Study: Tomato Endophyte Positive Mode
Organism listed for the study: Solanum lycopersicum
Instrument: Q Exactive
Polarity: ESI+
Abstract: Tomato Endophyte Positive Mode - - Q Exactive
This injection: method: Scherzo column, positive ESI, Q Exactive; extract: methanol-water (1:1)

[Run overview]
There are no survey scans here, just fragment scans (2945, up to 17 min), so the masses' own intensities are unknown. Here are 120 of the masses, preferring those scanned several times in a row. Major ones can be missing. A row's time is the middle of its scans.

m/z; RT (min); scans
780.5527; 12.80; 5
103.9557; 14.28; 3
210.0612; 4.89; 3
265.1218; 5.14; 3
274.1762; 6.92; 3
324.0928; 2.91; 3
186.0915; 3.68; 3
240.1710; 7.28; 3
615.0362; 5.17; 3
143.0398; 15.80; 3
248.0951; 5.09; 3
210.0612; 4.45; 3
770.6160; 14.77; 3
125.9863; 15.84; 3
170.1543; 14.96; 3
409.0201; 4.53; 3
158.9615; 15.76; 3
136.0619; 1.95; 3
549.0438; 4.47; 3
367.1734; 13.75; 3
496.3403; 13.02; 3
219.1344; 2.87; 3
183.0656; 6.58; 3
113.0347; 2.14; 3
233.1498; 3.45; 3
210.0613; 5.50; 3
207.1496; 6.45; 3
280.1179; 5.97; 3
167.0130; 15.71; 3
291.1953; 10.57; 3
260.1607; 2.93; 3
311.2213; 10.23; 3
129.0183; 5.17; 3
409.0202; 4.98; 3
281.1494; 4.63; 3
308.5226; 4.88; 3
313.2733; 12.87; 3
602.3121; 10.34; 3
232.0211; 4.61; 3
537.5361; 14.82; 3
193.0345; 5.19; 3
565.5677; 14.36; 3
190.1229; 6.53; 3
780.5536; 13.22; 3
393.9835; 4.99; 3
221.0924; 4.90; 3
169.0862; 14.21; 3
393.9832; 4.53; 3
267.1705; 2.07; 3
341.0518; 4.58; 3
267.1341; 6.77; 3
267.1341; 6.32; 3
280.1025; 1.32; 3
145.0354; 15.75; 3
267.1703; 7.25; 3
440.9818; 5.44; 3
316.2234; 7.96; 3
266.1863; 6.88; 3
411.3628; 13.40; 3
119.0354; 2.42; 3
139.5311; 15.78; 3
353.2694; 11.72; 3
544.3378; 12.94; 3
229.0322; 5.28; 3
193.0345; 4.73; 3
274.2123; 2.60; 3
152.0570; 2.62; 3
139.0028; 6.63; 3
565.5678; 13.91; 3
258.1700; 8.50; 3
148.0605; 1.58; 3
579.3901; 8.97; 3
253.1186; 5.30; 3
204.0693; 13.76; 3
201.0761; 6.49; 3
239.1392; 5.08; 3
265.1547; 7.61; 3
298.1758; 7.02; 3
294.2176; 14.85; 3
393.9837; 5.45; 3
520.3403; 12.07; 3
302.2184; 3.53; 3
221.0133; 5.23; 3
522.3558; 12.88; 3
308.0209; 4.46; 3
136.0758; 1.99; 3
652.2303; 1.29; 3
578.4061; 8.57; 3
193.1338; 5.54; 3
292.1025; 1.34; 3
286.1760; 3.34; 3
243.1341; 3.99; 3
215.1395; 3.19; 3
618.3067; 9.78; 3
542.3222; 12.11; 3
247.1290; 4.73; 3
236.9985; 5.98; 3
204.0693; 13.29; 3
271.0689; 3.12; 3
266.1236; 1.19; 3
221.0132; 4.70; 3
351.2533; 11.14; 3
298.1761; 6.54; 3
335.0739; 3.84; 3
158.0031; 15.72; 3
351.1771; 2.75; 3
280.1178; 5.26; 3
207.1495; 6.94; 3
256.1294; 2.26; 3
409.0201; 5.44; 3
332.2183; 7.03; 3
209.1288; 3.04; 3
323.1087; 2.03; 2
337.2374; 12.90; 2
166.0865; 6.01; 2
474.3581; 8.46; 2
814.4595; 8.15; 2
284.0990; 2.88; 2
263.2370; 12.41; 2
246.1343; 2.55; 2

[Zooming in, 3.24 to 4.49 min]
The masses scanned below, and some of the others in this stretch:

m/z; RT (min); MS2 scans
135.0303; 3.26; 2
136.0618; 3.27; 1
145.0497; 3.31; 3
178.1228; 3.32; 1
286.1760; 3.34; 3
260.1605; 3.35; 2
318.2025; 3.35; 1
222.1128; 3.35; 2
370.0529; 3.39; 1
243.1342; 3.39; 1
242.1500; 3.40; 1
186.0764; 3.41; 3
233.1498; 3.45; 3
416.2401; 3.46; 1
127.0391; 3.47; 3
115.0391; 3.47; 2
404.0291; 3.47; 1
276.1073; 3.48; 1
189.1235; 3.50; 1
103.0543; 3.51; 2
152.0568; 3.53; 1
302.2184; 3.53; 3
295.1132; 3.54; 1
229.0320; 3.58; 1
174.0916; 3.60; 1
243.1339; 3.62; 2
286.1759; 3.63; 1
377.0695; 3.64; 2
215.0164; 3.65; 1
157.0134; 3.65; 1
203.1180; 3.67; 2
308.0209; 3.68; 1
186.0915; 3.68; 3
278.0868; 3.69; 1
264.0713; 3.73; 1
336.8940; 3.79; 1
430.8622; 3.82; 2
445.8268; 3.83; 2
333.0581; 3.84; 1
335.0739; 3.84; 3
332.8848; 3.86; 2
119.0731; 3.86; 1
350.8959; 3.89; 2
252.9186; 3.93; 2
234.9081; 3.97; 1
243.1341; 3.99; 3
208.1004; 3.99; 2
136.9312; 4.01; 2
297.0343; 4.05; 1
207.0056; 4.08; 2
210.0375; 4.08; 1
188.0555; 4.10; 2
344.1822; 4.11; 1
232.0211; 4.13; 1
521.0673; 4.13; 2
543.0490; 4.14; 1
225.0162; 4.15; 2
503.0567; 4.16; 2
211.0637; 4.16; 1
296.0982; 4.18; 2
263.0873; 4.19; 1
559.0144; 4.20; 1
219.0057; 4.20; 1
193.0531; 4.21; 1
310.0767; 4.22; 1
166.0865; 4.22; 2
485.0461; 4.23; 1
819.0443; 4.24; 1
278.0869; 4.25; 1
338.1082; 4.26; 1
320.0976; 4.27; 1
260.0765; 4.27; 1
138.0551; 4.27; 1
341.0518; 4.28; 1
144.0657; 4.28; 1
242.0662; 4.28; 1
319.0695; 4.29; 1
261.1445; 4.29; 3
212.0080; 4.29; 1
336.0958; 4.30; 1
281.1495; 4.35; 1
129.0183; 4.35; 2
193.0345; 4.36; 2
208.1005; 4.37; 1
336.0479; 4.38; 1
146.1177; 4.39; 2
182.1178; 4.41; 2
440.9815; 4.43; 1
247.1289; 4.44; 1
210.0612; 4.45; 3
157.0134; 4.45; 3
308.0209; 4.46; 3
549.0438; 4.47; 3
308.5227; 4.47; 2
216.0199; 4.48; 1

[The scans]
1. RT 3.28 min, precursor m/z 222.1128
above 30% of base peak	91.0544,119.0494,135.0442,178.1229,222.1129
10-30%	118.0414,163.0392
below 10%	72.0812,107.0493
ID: Composition C12H16NO3+; not identified further. Estimated probability 1.00.
Fragment ions: 91.0544 C7H7+; 107.0493 C7H7O+; 118.0414 C8H6O+•; 119.0494 C8H7O+; 135.0442 C8H7O2+ (loss of C4H9NO); 163.0392 C9H7O3+ (loss of C3H9N); 178.1229 C11H16NO+ (loss of CO2); 222.1129 C12H16NO3+ precursor

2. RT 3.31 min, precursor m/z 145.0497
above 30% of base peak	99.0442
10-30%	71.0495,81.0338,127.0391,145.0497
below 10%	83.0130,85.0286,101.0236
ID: Composition C6H9O4+; not identified further. Estimated probability 1.00.
Fragment ions: 71.0495 C4H7O+ (loss of C2H2O3); 81.0338 C5H5O+ (loss of CH2O2 + H2O); 85.0286 C4H5O2+ (loss of C2H4O2); 99.0442 C5H7O2+ (loss of CH2O2); 127.0391 C6H7O3+ (loss of H2O); 145.0497 C6H9O4+ precursor

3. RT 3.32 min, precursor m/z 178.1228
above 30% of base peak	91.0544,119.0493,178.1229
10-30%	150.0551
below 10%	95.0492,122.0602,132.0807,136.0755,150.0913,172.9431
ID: Composition C11H16NO+; not identified further. Estimated probability 1.00.
Fragment ions: 91.0544 C7H7+ (loss of C4H9NO); 119.0493 C8H7O+ (loss of C3H9N); 122.0602 C7H8NO+ (loss of C4H8); 178.1229 C11H16NO+ precursor

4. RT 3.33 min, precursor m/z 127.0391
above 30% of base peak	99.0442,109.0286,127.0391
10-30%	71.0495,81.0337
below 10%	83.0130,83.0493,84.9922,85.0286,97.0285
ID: Composition C6H7O3+; not identified further. Estimated probability 1.00.
Fragment ions: 71.0495 C4H7O+ (loss of C2O2); 81.0337 C5H5O+ (loss of CH2O2); 83.0130 C4H3O2+ (loss of C2H4O); 83.0493 C5H7O+ (loss of CO2); 84.9922 C3HO3+ (loss of C3H6); 85.0286 C4H5O2+ (loss of C2H2O); 97.0285 C5H5O2+ (loss of CH2O); 99.0442 C5H7O2+ (loss of CO); 109.0286 C6H5O2+ (loss of H2O); 127.0391 C6H7O3+ precursor

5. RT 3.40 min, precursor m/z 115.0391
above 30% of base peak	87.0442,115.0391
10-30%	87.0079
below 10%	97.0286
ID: Composition C5H7O3+; not identified further. Estimated probability 1.00.
Fragment ions: 87.0079 C3H3O3+ (loss of C2H4); 87.0442 C4H7O2+ (loss of CO); 115.0391 C5H7O3+ precursor

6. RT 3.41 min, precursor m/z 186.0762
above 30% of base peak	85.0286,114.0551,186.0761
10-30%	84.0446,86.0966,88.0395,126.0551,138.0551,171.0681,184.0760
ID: Composition C8H12NO4+; not identified further. Estimated probability 0.99.
Fragment ions: 84.0446 C4H6NO+; 85.0286 C4H5O2+; 86.0966 C5H12N+ (loss of C3O4); 88.0395 C3H6NO2+ (loss of C5H6O2); 114.0551 C5H8NO2+ (loss of C3H4O2); 126.0551 C6H8NO2+ (loss of C2H4O2); 138.0551 C7H8NO2+ (loss of CH4O2); 186.0761 C8H12NO4+ precursor

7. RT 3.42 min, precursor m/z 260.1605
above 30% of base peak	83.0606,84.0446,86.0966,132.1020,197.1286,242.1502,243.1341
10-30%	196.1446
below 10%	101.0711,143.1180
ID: C11H22N3O4+; most likely C11H21N3O4 as [M+H]+. No structure assigned. Estimated probability 0.98. Class: Carboxylic acids and derivatives.
Candidates for C11H21N3O4 [M+H]+, with the chance of each: Gln-Ile, CCC(C)C(NC(=O)C(N)CCC(N)=O)C(=O)O: 0.10; Gln-Leu, CC(C)CC(NC(=O)C(N)CCC(N)=O)C(=O)O: 0.06; other: 0.84
Fragment ions: 83.0606 C4H7N2+; 84.0446 C4H6NO+; 86.0966 C5H12N+; 101.0711 C4H9N2O+; 132.1020 C6H14NO2+; 143.1180 C7H15N2O+; 196.1446 C10H18N3O+ (loss of CH2O2 + H2O); 197.1286 C10H17N2O2+ (loss of CH5NO2); 242.1502 C11H20N3O3+ (loss of H2O); 243.1341 C11H19N2O4+ (loss of NH3)

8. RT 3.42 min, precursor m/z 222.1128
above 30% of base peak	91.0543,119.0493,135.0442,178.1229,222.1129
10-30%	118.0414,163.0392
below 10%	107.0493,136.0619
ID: Composition C12H16NO3+; not identified further. Estimated probability 1.00.
Fragment ions: 91.0543 C7H7+; 107.0493 C7H7O+; 118.0414 C8H6O+•; 119.0493 C8H7O+; 135.0442 C8H7O2+ (loss of C4H9NO); 163.0392 C9H7O3+ (loss of C3H9N); 178.1229 C11H16NO+ (loss of CO2); 222.1129 C12H16NO3+ precursor

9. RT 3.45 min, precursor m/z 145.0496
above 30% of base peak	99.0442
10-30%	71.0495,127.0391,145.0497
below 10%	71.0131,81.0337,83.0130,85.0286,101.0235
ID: Composition C6H9O4+; not identified further. Estimated probability 1.00.
Fragment ions: 71.0495 C4H7O+ (loss of C2H2O3); 81.0337 C5H5O+ (loss of CH2O2 + H2O); 85.0286 C4H5O2+ (loss of C2H4O2); 99.0442 C5H7O2+ (loss of CH2O2); 127.0391 C6H7O3+ (loss of H2O); 145.0497 C6H9O4+ precursor

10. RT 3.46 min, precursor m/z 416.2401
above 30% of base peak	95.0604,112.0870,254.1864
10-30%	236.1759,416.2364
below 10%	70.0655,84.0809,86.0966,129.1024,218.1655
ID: C19H34N3O7+; most likely C19H33N3O7 as [M+H]+. No structure assigned. Estimated probability 0.79.
Fragment ions: 70.0655 C4H8N+; 86.0966 C5H12N+; 95.0604 C5H7N2+; 112.0870 C5H10N3+; 129.1024 C6H13N2O+; 218.1655 C13H20N3+; 236.1759 C13H22N3O+; 254.1864 C13H24N3O2+; 416.2364 C19H34N3O7+ precursor

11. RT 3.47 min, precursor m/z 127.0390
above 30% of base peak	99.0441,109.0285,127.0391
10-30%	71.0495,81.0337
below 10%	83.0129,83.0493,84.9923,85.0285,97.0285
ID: Composition C6H7O3+; not identified further. Estimated probability 1.00.
Fragment ions: 71.0495 C4H7O+ (loss of C2O2); 81.0337 C5H5O+ (loss of CH2O2); 83.0129 C4H3O2+ (loss of C2H4O); 83.0493 C5H7O+ (loss of CO2); 84.9923 C3HO3+ (loss of C3H6); 85.0285 C4H5O2+ (loss of C2H2O); 97.0285 C5H5O2+ (loss of CH2O); 99.0441 C5H7O2+ (loss of CO); 109.0285 C6H5O2+ (loss of H2O); 127.0391 C6H7O3+ precursor

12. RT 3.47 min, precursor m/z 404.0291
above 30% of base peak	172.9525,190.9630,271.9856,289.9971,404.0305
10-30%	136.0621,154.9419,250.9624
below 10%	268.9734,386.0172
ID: Fragments with one fitting formula: 136.0621 C5H6N5+.

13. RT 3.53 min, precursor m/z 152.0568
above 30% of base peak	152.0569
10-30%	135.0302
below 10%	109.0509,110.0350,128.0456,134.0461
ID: [M+H]+, C5H5N5O, Nc1nc(=O)c2[nH]cnc2[nH]1, guanine [level 2].
Fragment ions: 109.0509 C4H5N4+ (loss of HNCO); 110.0350 C4H4N3O+ (loss of CH2N2); 134.0461 C5H4N5+ (loss of H2O); 135.0302 C5H3N4O+ (loss of NH3); 152.0569 C5H6N5O+ precursor

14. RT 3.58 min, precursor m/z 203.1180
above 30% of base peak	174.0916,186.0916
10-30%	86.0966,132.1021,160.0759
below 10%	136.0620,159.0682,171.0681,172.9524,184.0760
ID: C12H15N2O+; most likely C12H14N2O as [M+H]+. No structure assigned. Estimated probability 0.98.
Candidates for C12H14N2O [M+H]+, with the chance of each: Tetrahydroharmol, CC1NCCc2c1[nH]c1cc(O)ccc21: 0.35; 1-methyl-2,3,4,9-tetrahydro-1H-pyrido[3,4-b]indol-6-ol, CC1NCCc2c1[nH]c1ccc(O)cc21: 0.09; 1,2,3,4,5,6-hexahydroazepino[4,5-b]indol-8-ol, Oc1ccc2c3c([nH]c2c1)CCNCC3: 0.08; 1-methyl-2,3,4,9-tetrahydro-1H-pyrido[3,4-b]indol-5-ol, CC1NCCc2c1[nH]c1cccc(O)c21: 0.05; other: 0.43
Fragment ions: 160.0759 C10H10NO+ (loss of C2H5N); 174.0916 C11H12NO+ (loss of CH3N); 186.0916 C12H12NO+ (loss of NH3)

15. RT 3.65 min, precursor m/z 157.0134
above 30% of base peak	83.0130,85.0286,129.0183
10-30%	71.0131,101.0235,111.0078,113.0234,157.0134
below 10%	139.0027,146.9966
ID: Composition C6H5O5+; not identified further. Estimated probability 1.00.
Fragment ions: 71.0131 C3H3O2+ (loss of C3H2O3); 83.0130 C4H3O2+ (loss of C2H2O3); 85.0286 C4H5O2+ (loss of C2O3); 101.0235 C4H5O3+ (loss of C2O2); 111.0078 C5H3O3+ (loss of CH2O2); 113.0234 C5H5O3+ (loss of CO2); 129.0183 C5H5O4+ (loss of CO); 157.0134 C6H5O5+ precursor

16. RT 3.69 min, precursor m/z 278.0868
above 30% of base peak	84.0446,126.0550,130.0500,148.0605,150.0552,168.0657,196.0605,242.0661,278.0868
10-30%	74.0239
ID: Composition C10H16NO8+; not identified further. Estimated probability 0.99. Class: Carboxylic acids and derivatives.
Fragment ions: 74.0239 C2H4NO2+; 84.0446 C4H6NO+; 126.0550 C6H8NO2+; 130.0500 C5H8NO3+; 148.0605 C5H10NO4+; 150.0552 C8H8NO2+; 168.0657 C8H10NO3+; 196.0605 C9H10NO4+; 242.0661 C10H12NO6+ (loss of 2 H2O); 278.0868 C10H16NO8+ precursor

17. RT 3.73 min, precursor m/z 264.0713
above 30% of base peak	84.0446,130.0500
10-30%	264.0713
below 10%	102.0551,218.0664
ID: C9H14NO8+; most likely C9H13NO8 as [M+H]+. No structure assigned. Estimated probability 1.00. Class: Carboxylic acids and derivatives.
Fragment ions: 84.0446 C4H6NO+; 130.0500 C5H8NO3+; 218.0664 C8H12NO6+ (loss of CH2O2); 264.0713 C9H14NO8+ precursor

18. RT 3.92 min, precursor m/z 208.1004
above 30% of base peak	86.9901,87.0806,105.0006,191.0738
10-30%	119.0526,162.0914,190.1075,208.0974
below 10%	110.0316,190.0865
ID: Composition C8H18NO3S+; not identified further. Estimated probability 0.99. Class: Carboxylic acids and derivatives.
Fragment ions: 86.9901 C3H3OS+; 87.0806 C5H11O+; 105.0006 C3H5O2S+; 119.0526 C5H11OS+ (loss of C3H7NO2); 191.0738 C8H15O3S+ (loss of NH3)

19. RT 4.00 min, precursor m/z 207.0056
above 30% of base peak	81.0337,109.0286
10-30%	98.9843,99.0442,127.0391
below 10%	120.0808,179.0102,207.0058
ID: Composition C6H8O6P+; not identified further. Estimated probability 1.00.
Fragment ions: 81.0337 C5H5O+; 98.9843 H4O4P+; 99.0442 C5H7O2+; 109.0286 C6H5O2+ (loss of H3PO4); 127.0391 C6H7O3+ (loss of HPO3); 207.0058 C6H8O6P+ precursor

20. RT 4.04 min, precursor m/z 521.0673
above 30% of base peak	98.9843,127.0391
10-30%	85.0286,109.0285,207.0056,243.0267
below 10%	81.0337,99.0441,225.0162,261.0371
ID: Composition C12H27O18P2+; not identified further. Estimated probability 0.99.
Fragment ions: 81.0337 C5H5O+; 85.0286 C4H5O2+; 98.9843 H4O4P+; 109.0285 C6H5O2+; 127.0391 C6H7O3+; 207.0056 C6H8O6P+; 225.0162 C6H10O7P+; 243.0267 C6H12O8P+; 261.0371 C6H14O9P+

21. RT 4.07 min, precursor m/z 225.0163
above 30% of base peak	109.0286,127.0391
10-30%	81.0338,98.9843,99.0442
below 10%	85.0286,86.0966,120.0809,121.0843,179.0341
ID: Composition C6H10O7P+; not identified further. Estimated probability 0.96.
Candidates, with the chance of each: O=P1(O)OCC2OC(O)C(O)C(O)C2O1 as [M+H-H2O]+: 0.06; O=C1C=CC(C(O)COP(=O)(O)O)O1 as [M+H]+: 0.04; O=C1COP(=O)(O)OCC(O)C(O)C1O as [M+H-H2O]+: 0.04; other: 0.86
Fragment ions: 81.0338 C5H5O+; 98.9843 H4O4P+; 99.0442 C5H7O2+; 109.0286 C6H5O2+; 127.0391 C6H7O3+ (loss of H3PO4)

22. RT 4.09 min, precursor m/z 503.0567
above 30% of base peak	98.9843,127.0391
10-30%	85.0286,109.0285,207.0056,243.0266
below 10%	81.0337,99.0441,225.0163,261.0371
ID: Tentatively O=P(O)(O)OCC1OC(OC2C(COP(=O)(O)O)OC(O)C(O)C2O)C(O)C(O)C1O or a related isomer (C12H24O17P2, [M+H]+). Estimated probability 0.51. Class: Organooxygen compounds.
Candidates for C12H24O17P2 [M+H]+, with the chance of each: O=P(O)(O)OCC1OC(OC2C(COP(=O)(O)O)OC(O)C(O)C2O)C(O)C(O)C1O: 0.18; O=P(O)(O)OCC1OC(OC2OC(COP(=O)(O)O)C(O)C(O)C2O)C(O)C(O)C1O: 0.10; O=P(O)(O)OCC1OC(OP(=O)(O)OCC2OC(O)C(O)C(O)C2O)C(O)C(O)C1O: 0.09; O=C(COP(=O)(O)OCC(=O)C(O)C(O)C(O)COP(=O)(O)O)C(O)C(O)C(O)CO: 0.09; O=P(O)(O)OC1C(O)C(O)C(O)C(O)C1OC1C(O)C(O)C(O)C(O)C1OP(=O)(O)O: 0.05; other: 0.49
Fragment ions: 81.0337 C5H5O+; 85.0286 C4H5O2+; 98.9843 H4O4P+; 99.0441 C5H7O2+; 109.0285 C6H5O2+; 127.0391 C6H7O3+; 207.0056 C6H8O6P+; 225.0163 C6H10O7P+; 243.0266 C6H12O8P+; 261.0371 C6H14O9P+

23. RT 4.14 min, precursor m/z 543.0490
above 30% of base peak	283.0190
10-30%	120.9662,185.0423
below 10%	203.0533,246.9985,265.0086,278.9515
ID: Composition C12H26NaO18P2+; not identified further. Estimated probability 0.98.
Fragment ions: 185.0423 C6H10NaO5+; 265.0086 C6H11NaO8P+; 283.0190 C6H13NaO9P+

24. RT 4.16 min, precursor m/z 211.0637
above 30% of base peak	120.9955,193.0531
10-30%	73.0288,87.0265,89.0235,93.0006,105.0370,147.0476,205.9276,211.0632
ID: C7H15O5S+; most likely C7H14O5S as [M+H]+. No structure assigned. Estimated probability 0.91.
Fragment ions: 73.0288 C3H5O2+; 87.0265 C4H7S+; 89.0235 C3H5O3+; 93.0006 C2H5O2S+; 105.0370 C4H9OS+; 120.9955 C3H5O3S+ (loss of C4H10O2); 147.0476 C6H11O2S+ (loss of CH2O2 + H2O); 193.0531 C7H13O4S+ (loss of H2O); 211.0632 C7H15O5S+ precursor

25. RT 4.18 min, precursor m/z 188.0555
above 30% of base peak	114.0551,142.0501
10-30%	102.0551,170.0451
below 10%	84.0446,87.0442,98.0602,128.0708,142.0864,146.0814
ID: Composition C7H10NO5+; not identified further. Estimated probability 0.99. Class: Carboxylic acids and derivatives.
Candidates for C7H9NO5 [M+H]+, with the chance of each: Macpca, O=C(O)CC(=O)NC1(C(=O)O)CC1: 0.22; other: 0.78
Fragment ions: 84.0446 C4H6NO+; 87.0442 C4H7O2+; 98.0602 C5H8NO+ (loss of C2H2O4); 102.0551 C4H8NO2+ (loss of C3H2O3); 114.0551 C5H8NO2+ (loss of C2H2O3); 142.0501 C6H8NO3+ (loss of CH2O2); 170.0451 C7H8NO4+ (loss of H2O)

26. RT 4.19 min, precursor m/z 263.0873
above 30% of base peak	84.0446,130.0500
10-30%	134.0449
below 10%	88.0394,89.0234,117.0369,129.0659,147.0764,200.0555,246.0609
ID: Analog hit: .gamma.-Glutamyl-L-glutamic Acid | NC(CCC(=O)NC(CCC(=O)O)C(=O)O)C(=O)O | [M+H]+ | delta -14.0157 | -CH2. Likely C9H14N2O7, observed as [M+H]+. Suggests one CH2 fewer (demethylated form or lower homolog). The scaffold is a hypothesis.
Fragment ions: 84.0446 C4H6NO+; 88.0394 C3H6NO2+; 130.0500 C5H8NO3+; 134.0449 C4H8NO4+; 147.0764 C5H11N2O3+; 200.0555 C8H10NO5+ (loss of CH5NO2); 246.0609 C9H12NO7+ (loss of NH3)

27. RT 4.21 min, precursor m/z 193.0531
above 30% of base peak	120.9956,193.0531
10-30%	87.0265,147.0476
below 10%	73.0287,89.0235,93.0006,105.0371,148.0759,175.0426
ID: Elutes with scan 24, and together they fit one molecule, C7H14O5S, as [M+H]+ there and [M+H-H2O]+ here. The ion is then C7H13O4S+.
Fragment ions: 73.0287 C3H5O2+; 87.0265 C4H7S+; 89.0235 C3H5O3+; 93.0006 C2H5O2S+; 105.0371 C4H9OS+ (loss of C3H4O3); 120.9956 C3H5O3S+ (loss of C4H8O); 147.0476 C6H11O2S+ (loss of CH2O2); 175.0426 C7H11O3S+ (loss of H2O); 193.0531 C7H13O4S+ precursor

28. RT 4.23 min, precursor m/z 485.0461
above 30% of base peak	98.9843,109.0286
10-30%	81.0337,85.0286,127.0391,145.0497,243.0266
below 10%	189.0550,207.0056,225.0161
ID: Appears at about the same time as scan 22, and the two masses fit one molecule, C12H24O17P2, as [M+H]+ there and [M+H-H2O]+ here. So this ion is probably C12H23O16P2+.
Candidates for C12H24O17P2 [M+H-H2O]+, with the chance of each: O=P(O)(O)OCC1OC(OC2C(COP(=O)(O)O)OC(O)C(O)C2O)C(O)C(O)C1O: 0.14; O=P(O)(O)OCC1OC(OP(=O)(O)OCC2OC(O)C(O)C(O)C2O)C(O)C(O)C1O: 0.10; other: 0.76
Fragment ions: 81.0337 C5H5O+; 85.0286 C4H5O2+; 98.9843 H4O4P+; 109.0286 C6H5O2+; 127.0391 C6H7O3+; 145.0497 C6H9O4+; 189.0550 C11H9O3+; 207.0056 C6H8O6P+; 243.0266 C6H12O8P+

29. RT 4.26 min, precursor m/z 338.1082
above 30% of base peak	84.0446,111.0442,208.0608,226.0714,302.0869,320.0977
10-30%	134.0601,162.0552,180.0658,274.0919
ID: Composition C12H20NO10+; not identified further. Estimated probability 1.00. Class: Carboxylic acids and derivatives.
Fragment ions: 84.0446 C4H6NO+; 111.0442 C6H7O2+; 134.0601 C8H8NO+; 162.0552 C9H8NO2+; 180.0658 C9H10NO3+; 208.0608 C10H10NO4+; 226.0714 C10H12NO5+; 274.0919 C11H16NO7+ (loss of CH2O2 + H2O); 302.0869 C12H16NO8+ (loss of 2 H2O); 320.0977 C12H18NO9+ (loss of H2O)

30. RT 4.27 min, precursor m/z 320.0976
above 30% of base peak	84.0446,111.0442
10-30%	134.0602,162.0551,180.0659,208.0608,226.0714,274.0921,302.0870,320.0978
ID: Composition C12H18NO9+; not identified further. Estimated probability 0.92.
Fragment ions: 84.0446 C4H6NO+; 111.0442 C6H7O2+; 134.0602 C8H8NO+; 162.0551 C9H8NO2+; 180.0659 C9H10NO3+; 208.0608 C10H10NO4+; 226.0714 C10H12NO5+ (loss of C2H6O4); 274.0921 C11H16NO7+ (loss of CH2O2); 302.0870 C12H16NO8+ (loss of H2O); 320.0978 C12H18NO9+ precursor

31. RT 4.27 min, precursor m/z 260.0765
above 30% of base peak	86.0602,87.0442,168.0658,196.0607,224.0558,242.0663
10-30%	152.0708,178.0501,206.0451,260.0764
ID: Composition C10H14NO7+; not identified further. Estimated probability 1.00.
Fragment ions: 86.0602 C4H8NO+; 87.0442 C4H7O2+; 152.0708 C8H10NO2+; 168.0658 C8H10NO3+ (loss of C2H4O4); 178.0501 C9H8NO3+; 196.0607 C9H10NO4+ (loss of CH2O2 + H2O); 206.0451 C10H8NO4+ (loss of 3 H2O); 224.0558 C10H10NO5+ (loss of 2 H2O); 242.0663 C10H12NO6+ (loss of H2O); 260.0764 C10H14NO7+ precursor

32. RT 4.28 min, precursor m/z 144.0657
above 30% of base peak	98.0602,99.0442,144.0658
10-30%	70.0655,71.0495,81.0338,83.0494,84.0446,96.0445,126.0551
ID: Composition C6H10NO3+; not identified further. Estimated probability 1.00.
Fragment ions: 70.0655 C4H8N+ (loss of C2H2O3); 71.0495 C4H7O+ (loss of C2H3NO2); 81.0338 C5H5O+ (loss of CH5NO2); 83.0494 C5H7O+ (loss of CH3NO2); 84.0446 C4H6NO+ (loss of C2H4O2); 96.0445 C5H6NO+ (loss of CH4O2); 98.0602 C5H8NO+ (loss of CH2O2); 99.0442 C5H7O2+ (loss of CH3NO); 126.0551 C6H8NO2+ (loss of H2O); 144.0658 C6H10NO3+ precursor

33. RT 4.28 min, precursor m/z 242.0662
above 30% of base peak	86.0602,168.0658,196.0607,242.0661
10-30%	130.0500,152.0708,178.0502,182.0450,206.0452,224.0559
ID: Composition C10H12NO6+; not identified further. Estimated probability 1.00.
Fragment ions: 86.0602 C4H8NO+; 130.0500 C5H8NO3+; 152.0708 C8H10NO2+ (loss of C2H2O4); 168.0658 C8H10NO3+ (loss of C2H2O3); 178.0502 C9H8NO3+ (loss of CH2O2 + H2O); 182.0450 C8H8NO4+ (loss of C2H4O2); 196.0607 C9H10NO4+ (loss of CH2O2); 206.0452 C10H8NO4+ (loss of 2 H2O); 224.0559 C10H10NO5+ (loss of H2O); 242.0661 C10H12NO6+ precursor

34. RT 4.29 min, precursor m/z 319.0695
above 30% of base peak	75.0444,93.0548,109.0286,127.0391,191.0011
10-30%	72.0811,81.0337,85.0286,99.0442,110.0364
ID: Tentatively O=S(=O)(O)CC1OC(OCC(O)CO)C(O)C(O)C1O or a related isomer (C9H18O10S, [M+H]+). Estimated probability 0.52. Class: Glycerolipids.
Fragment ions: 75.0444 C3H7O2+; 81.0337 C5H5O+; 85.0286 C4H5O2+; 93.0548 C3H9O3+; 99.0442 C5H7O2+; 109.0286 C6H5O2+; 110.0364 C6H6O2+•; 127.0391 C6H7O3+; 191.0011 C6H7O5S+

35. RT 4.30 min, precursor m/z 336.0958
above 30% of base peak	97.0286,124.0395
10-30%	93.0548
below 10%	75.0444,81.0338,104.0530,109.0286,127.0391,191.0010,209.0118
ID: Appears at about the same time as scan 34, and together they fit one molecule, C9H18O10S, as [M+H]+ there and [M+NH4]+ here. So this ion is probably C9H22NO10S+.
Fragment ions: 75.0444 C3H7O2+; 93.0548 C3H9O3+; 97.0286 C5H5O2+; 109.0286 C6H5O2+; 127.0391 C6H7O3+; 191.0010 C6H7O5S+; 209.0118 C6H9O6S+

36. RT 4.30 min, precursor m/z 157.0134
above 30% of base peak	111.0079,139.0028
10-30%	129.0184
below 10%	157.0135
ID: Composition C6H5O5+; not identified further. May be an in-source fragment. Estimated probability 1.00.
Fragment ions: 111.0079 C5H3O3+ (loss of CH2O2); 129.0184 C5H5O4+ (loss of CO); 157.0135 C6H5O5+ precursor

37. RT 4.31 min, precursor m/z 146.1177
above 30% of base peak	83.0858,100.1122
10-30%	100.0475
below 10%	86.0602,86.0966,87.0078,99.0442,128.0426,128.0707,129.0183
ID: Composition C7H16NO2+; not identified further. Estimated probability 1.00. Class: Carboxylic acids and derivatives.
Fragment ions: 83.0858 C6H11+ (loss of CH5NO2); 86.0966 C5H12N+ (loss of C2H4O2); 100.1122 C6H14N+ (loss of CH2O2)

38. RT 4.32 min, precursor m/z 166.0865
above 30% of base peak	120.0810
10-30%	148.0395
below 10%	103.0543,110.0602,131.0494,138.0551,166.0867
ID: Putatively Phenylalanine (C9H11NO2, [M+H]+): NC(Cc1ccccc1)C(=O)O.
Fragment ions: 103.0543 C8H7+ (loss of CH5NO2); 120.0810 C8H10N+ (loss of CH2O2); 131.0494 C9H7O+ (loss of H2O + NH3); 166.0867 C9H12NO2+ precursor

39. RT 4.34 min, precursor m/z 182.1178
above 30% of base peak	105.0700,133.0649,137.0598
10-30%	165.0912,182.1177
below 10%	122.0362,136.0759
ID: Composition C10H16NO2+; not identified further. Estimated probability 1.00. Class: Phenols.
Fragment ions: 105.0700 C8H9+ (loss of C2H7NO2); 133.0649 C9H9O+; 137.0598 C8H9O2+ (loss of C2H7N); 165.0912 C10H13O2+ (loss of NH3); 182.1177 C10H16NO2+ precursor

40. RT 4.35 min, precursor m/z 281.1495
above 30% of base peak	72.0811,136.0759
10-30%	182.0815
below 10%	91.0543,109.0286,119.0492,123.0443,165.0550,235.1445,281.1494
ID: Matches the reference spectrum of Val-Tyr. Formula C14H20N2O4, ion [M+H]+, structure C(=O)(O)C(Cc1ccc(O)cc1)NC(=O)C(N)C(C)C. Class: Organic acids and derivatives > Carboxylic acids and derivatives.
Fragment ions: 72.0811 C4H10N+ valine immonium; 91.0543 C7H7+ benzyl/tropylium; 119.0492 C8H7O+; 123.0443 C7H7O2+; 136.0759 C8H10NO+ tyrosine immonium; 165.0550 C9H9O3+ (piece *C(Cc1ccc(O)cc1)C(=O)O); 182.0815 C9H12NO3+ (piece *NC(Cc1ccc(O)cc1)C(=O)O); 235.1445 C13H19N2O2+ (loss of CH2O2); 281.1494 C14H21N2O4+ precursor

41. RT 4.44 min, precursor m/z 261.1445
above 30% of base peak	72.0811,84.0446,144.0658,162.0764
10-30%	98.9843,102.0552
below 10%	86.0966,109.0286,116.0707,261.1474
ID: C11H21N2O5+; most likely C11H20N2O5 as [M+H]+. No structure assigned. Estimated probability 1.00. Class: Carboxylic acids and derivatives.
Fragment ions: 72.0811 C4H10N+; 84.0446 C4H6NO+; 86.0966 C5H12N+; 102.0552 C4H8NO2+; 109.0286 C6H5O2+; 116.0707 C5H10NO2+; 144.0658 C6H10NO3+; 162.0764 C6H12NO4+ (loss of C5H9NO); 261.1474 C11H21N2O5+ precursor

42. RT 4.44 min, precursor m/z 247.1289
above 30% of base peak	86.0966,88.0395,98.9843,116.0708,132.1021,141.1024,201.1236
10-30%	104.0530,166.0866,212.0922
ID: [M+H]+ of C10H18N2O5. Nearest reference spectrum aspartylleucine, CC(C)CC(NC(=O)C(N)CC(=O)O)C(=O)O; the fit is partial, so an isomer is as likely. Class: Organic acids and derivatives > Carboxylic acids and derivatives.
Fragment ions: 86.0966 C5H12N+; 88.0395 C3H6NO2+; 116.0708 C5H10NO2+; 132.1021 C6H14NO2+; 141.1024 C7H13N2O+; 166.0866 C9H12NO2+; 201.1236 C9H17N2O3+ (loss of CH2O2); 212.0922 C10H14NO4+ (loss of H2O + NH3)

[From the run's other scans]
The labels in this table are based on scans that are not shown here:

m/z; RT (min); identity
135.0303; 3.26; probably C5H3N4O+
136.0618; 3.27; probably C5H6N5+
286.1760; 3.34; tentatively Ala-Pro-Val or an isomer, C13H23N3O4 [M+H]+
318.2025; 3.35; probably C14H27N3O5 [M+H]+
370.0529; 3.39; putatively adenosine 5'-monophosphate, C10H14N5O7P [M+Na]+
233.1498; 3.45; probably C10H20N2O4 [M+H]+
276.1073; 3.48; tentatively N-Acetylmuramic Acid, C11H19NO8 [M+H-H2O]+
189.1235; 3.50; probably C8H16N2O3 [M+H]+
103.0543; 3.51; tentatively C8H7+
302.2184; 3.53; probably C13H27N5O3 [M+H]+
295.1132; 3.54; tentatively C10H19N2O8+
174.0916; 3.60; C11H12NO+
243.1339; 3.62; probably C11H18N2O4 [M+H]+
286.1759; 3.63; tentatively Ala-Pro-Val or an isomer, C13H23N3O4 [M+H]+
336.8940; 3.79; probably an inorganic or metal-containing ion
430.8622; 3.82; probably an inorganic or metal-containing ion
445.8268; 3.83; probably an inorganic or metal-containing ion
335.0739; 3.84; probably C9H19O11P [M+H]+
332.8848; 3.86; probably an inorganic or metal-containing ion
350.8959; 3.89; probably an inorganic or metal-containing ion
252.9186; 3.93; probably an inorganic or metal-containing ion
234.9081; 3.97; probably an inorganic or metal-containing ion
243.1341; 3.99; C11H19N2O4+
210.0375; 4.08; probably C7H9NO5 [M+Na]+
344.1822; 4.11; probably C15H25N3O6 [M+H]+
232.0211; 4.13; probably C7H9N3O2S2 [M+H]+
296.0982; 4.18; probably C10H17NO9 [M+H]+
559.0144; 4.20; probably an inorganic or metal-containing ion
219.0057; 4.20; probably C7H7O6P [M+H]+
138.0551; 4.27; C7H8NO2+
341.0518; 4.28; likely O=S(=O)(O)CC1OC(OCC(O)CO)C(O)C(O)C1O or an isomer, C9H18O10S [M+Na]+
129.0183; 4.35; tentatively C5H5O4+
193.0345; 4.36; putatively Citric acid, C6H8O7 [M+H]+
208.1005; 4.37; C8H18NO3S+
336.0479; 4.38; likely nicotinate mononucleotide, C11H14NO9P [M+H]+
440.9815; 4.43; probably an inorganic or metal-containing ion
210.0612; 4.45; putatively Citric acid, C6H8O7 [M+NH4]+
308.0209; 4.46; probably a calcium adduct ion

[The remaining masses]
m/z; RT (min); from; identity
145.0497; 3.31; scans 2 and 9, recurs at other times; C6H9O4+ (perhaps background, or a peak's tail)
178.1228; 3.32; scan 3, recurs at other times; C11H16NO+ (perhaps background, or a peak's tail)
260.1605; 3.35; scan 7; probably C11H21N3O4 [M+H]+
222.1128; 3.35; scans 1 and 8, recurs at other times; C12H16NO3+ (perhaps background, or a peak's tail)
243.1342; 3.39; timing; probably [M+H-NH3]+ of the molecule that gives 260.1605 (C11H21N3O4)
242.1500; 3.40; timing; probably [M+H-H2O]+ of the molecule that gives 260.1605 (C11H21N3O4)
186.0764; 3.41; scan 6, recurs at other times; C8H12NO4+ (perhaps background, or a peak's tail)
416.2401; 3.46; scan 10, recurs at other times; probably C19H33N3O7 [M+H]+ (perhaps background, or a peak's tail)
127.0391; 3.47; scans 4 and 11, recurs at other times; C6H7O3+ (perhaps background, or a peak's tail)
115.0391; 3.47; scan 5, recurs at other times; C5H7O3+ (perhaps background, or a peak's tail)
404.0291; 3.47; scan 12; unknown
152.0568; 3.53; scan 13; putatively guanine, C5H5N5O [M+H]+
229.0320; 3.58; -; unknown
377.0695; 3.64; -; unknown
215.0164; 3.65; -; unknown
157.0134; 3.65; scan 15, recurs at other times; C6H5O5+ (perhaps background, or a peak's tail)
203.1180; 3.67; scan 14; probably C12H14N2O [M+H]+
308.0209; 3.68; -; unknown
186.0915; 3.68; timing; probably [M+H-NH3]+ of the molecule that gives 203.1180 (C12H14N2O)
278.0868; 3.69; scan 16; C10H16NO8+
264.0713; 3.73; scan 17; probably C9H13NO8 [M+H]+
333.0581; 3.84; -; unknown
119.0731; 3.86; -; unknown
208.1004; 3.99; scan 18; C8H18NO3S+
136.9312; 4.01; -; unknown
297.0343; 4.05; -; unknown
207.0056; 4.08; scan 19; C6H8O6P+
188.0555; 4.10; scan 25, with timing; probably [M+H]+ of the molecule that gives 210.0375 (C7H9NO5)
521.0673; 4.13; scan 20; C12H27O18P2+
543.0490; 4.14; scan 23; C12H26NaO18P2+
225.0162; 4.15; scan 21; C6H10O7P+
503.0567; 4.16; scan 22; tentatively O=P(O)(O)OCC1OC(OC2C(COP(=O)(O)O)OC(O)C(O)C2O)C(O)C(O)C1O or an isomer, C12H24O17P2 [M+H]+
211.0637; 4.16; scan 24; probably C7H14O5S [M+H]+
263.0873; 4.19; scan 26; probably C9H14N2O7 [M+H]+
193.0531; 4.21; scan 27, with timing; probably [M+H-H2O]+ of the molecule that gives 211.0637 (C7H14O5S)
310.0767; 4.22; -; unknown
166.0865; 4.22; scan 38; putatively Phenylalanine, C9H11NO2 [M+H]+
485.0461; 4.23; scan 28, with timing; probably [M+H-H2O]+ of the molecule that gives 503.0567 (C12H24O17P2)
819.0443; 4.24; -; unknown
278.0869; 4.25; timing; probably [M+H-H2O]+ of the molecule that gives 296.0982 (C10H17NO9)
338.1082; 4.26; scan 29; C12H20NO10+
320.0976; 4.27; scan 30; C12H18NO9+
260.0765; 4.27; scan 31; C10H14NO7+
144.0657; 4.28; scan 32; C6H10NO3+
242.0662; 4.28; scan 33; C10H12NO6+
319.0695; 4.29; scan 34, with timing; probably [M+H]+ of the molecule that gives 341.0518 (likely O=S(=O)(O)CC1OC(OCC(O)CO)C(O)C(O)C1O or an isomer)
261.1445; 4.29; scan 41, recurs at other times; probably C11H20N2O5 [M+H]+ (perhaps background, or a peak's tail)
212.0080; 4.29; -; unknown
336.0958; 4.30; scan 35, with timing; probably [M+NH4]+ of the molecule that gives 341.0518 (likely O=S(=O)(O)CC1OC(OCC(O)CO)C(O)C(O)C1O or an isomer)
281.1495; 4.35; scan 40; putatively Val-Tyr, C14H20N2O4 [M+H]+
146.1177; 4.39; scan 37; C7H16NO2+
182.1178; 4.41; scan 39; C10H16NO2+
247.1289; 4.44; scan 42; tentatively aspartylleucine or an isomer, C10H18N2O5 [M+H]+
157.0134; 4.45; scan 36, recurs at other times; C6H5O5+ (perhaps background, or a peak's tail)
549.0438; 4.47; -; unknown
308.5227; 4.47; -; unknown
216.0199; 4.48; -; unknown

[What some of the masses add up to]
- At 3.35 min, 3 masses probably come from one molecule, C11H21N3O4: 260.1605 [M+H]+, 242.1500 [M+H-H2O]+ and 243.1342 [M+H-NH3]+.
- At 3.67 min, 2 masses probably come from one molecule, C12H14N2O: 203.1180 [M+H]+ and 186.0915 [M+H-NH3]+.
- At 4.08 min, 2 masses probably come from one molecule, C7H9NO5: 210.0375 [M+Na]+ and 188.0555 [M+H]+.
- At 4.16 min, 2 masses probably come from one molecule, tentatively O=P(O)(O)OCC1OC(OC2C(COP(=O)(O)O)OC(O)C(O)C2O)C(O)C(O)C1O or an isomer (C12H24O17P2): 503.0567 [M+H]+ and 485.0461 [M+H-H2O]+.
- At 4.16 min, 2 masses probably come from one molecule, C7H14O5S: 211.0637 [M+H]+ and 193.0531 [M+H-H2O]+.
- At 4.18 min, 2 masses probably come from one molecule, C10H17NO9: 296.0982 [M+H]+ and 278.0869 [M+H-H2O]+.
- At 4.28 min, 3 masses probably come from one molecule, likely O=S(=O)(O)CC1OC(OCC(O)CO)C(O)C(O)C1O or an isomer (C9H18O10S): 341.0518 [M+Na]+, 319.0695 [M+H]+ and 336.0958 [M+NH4]+.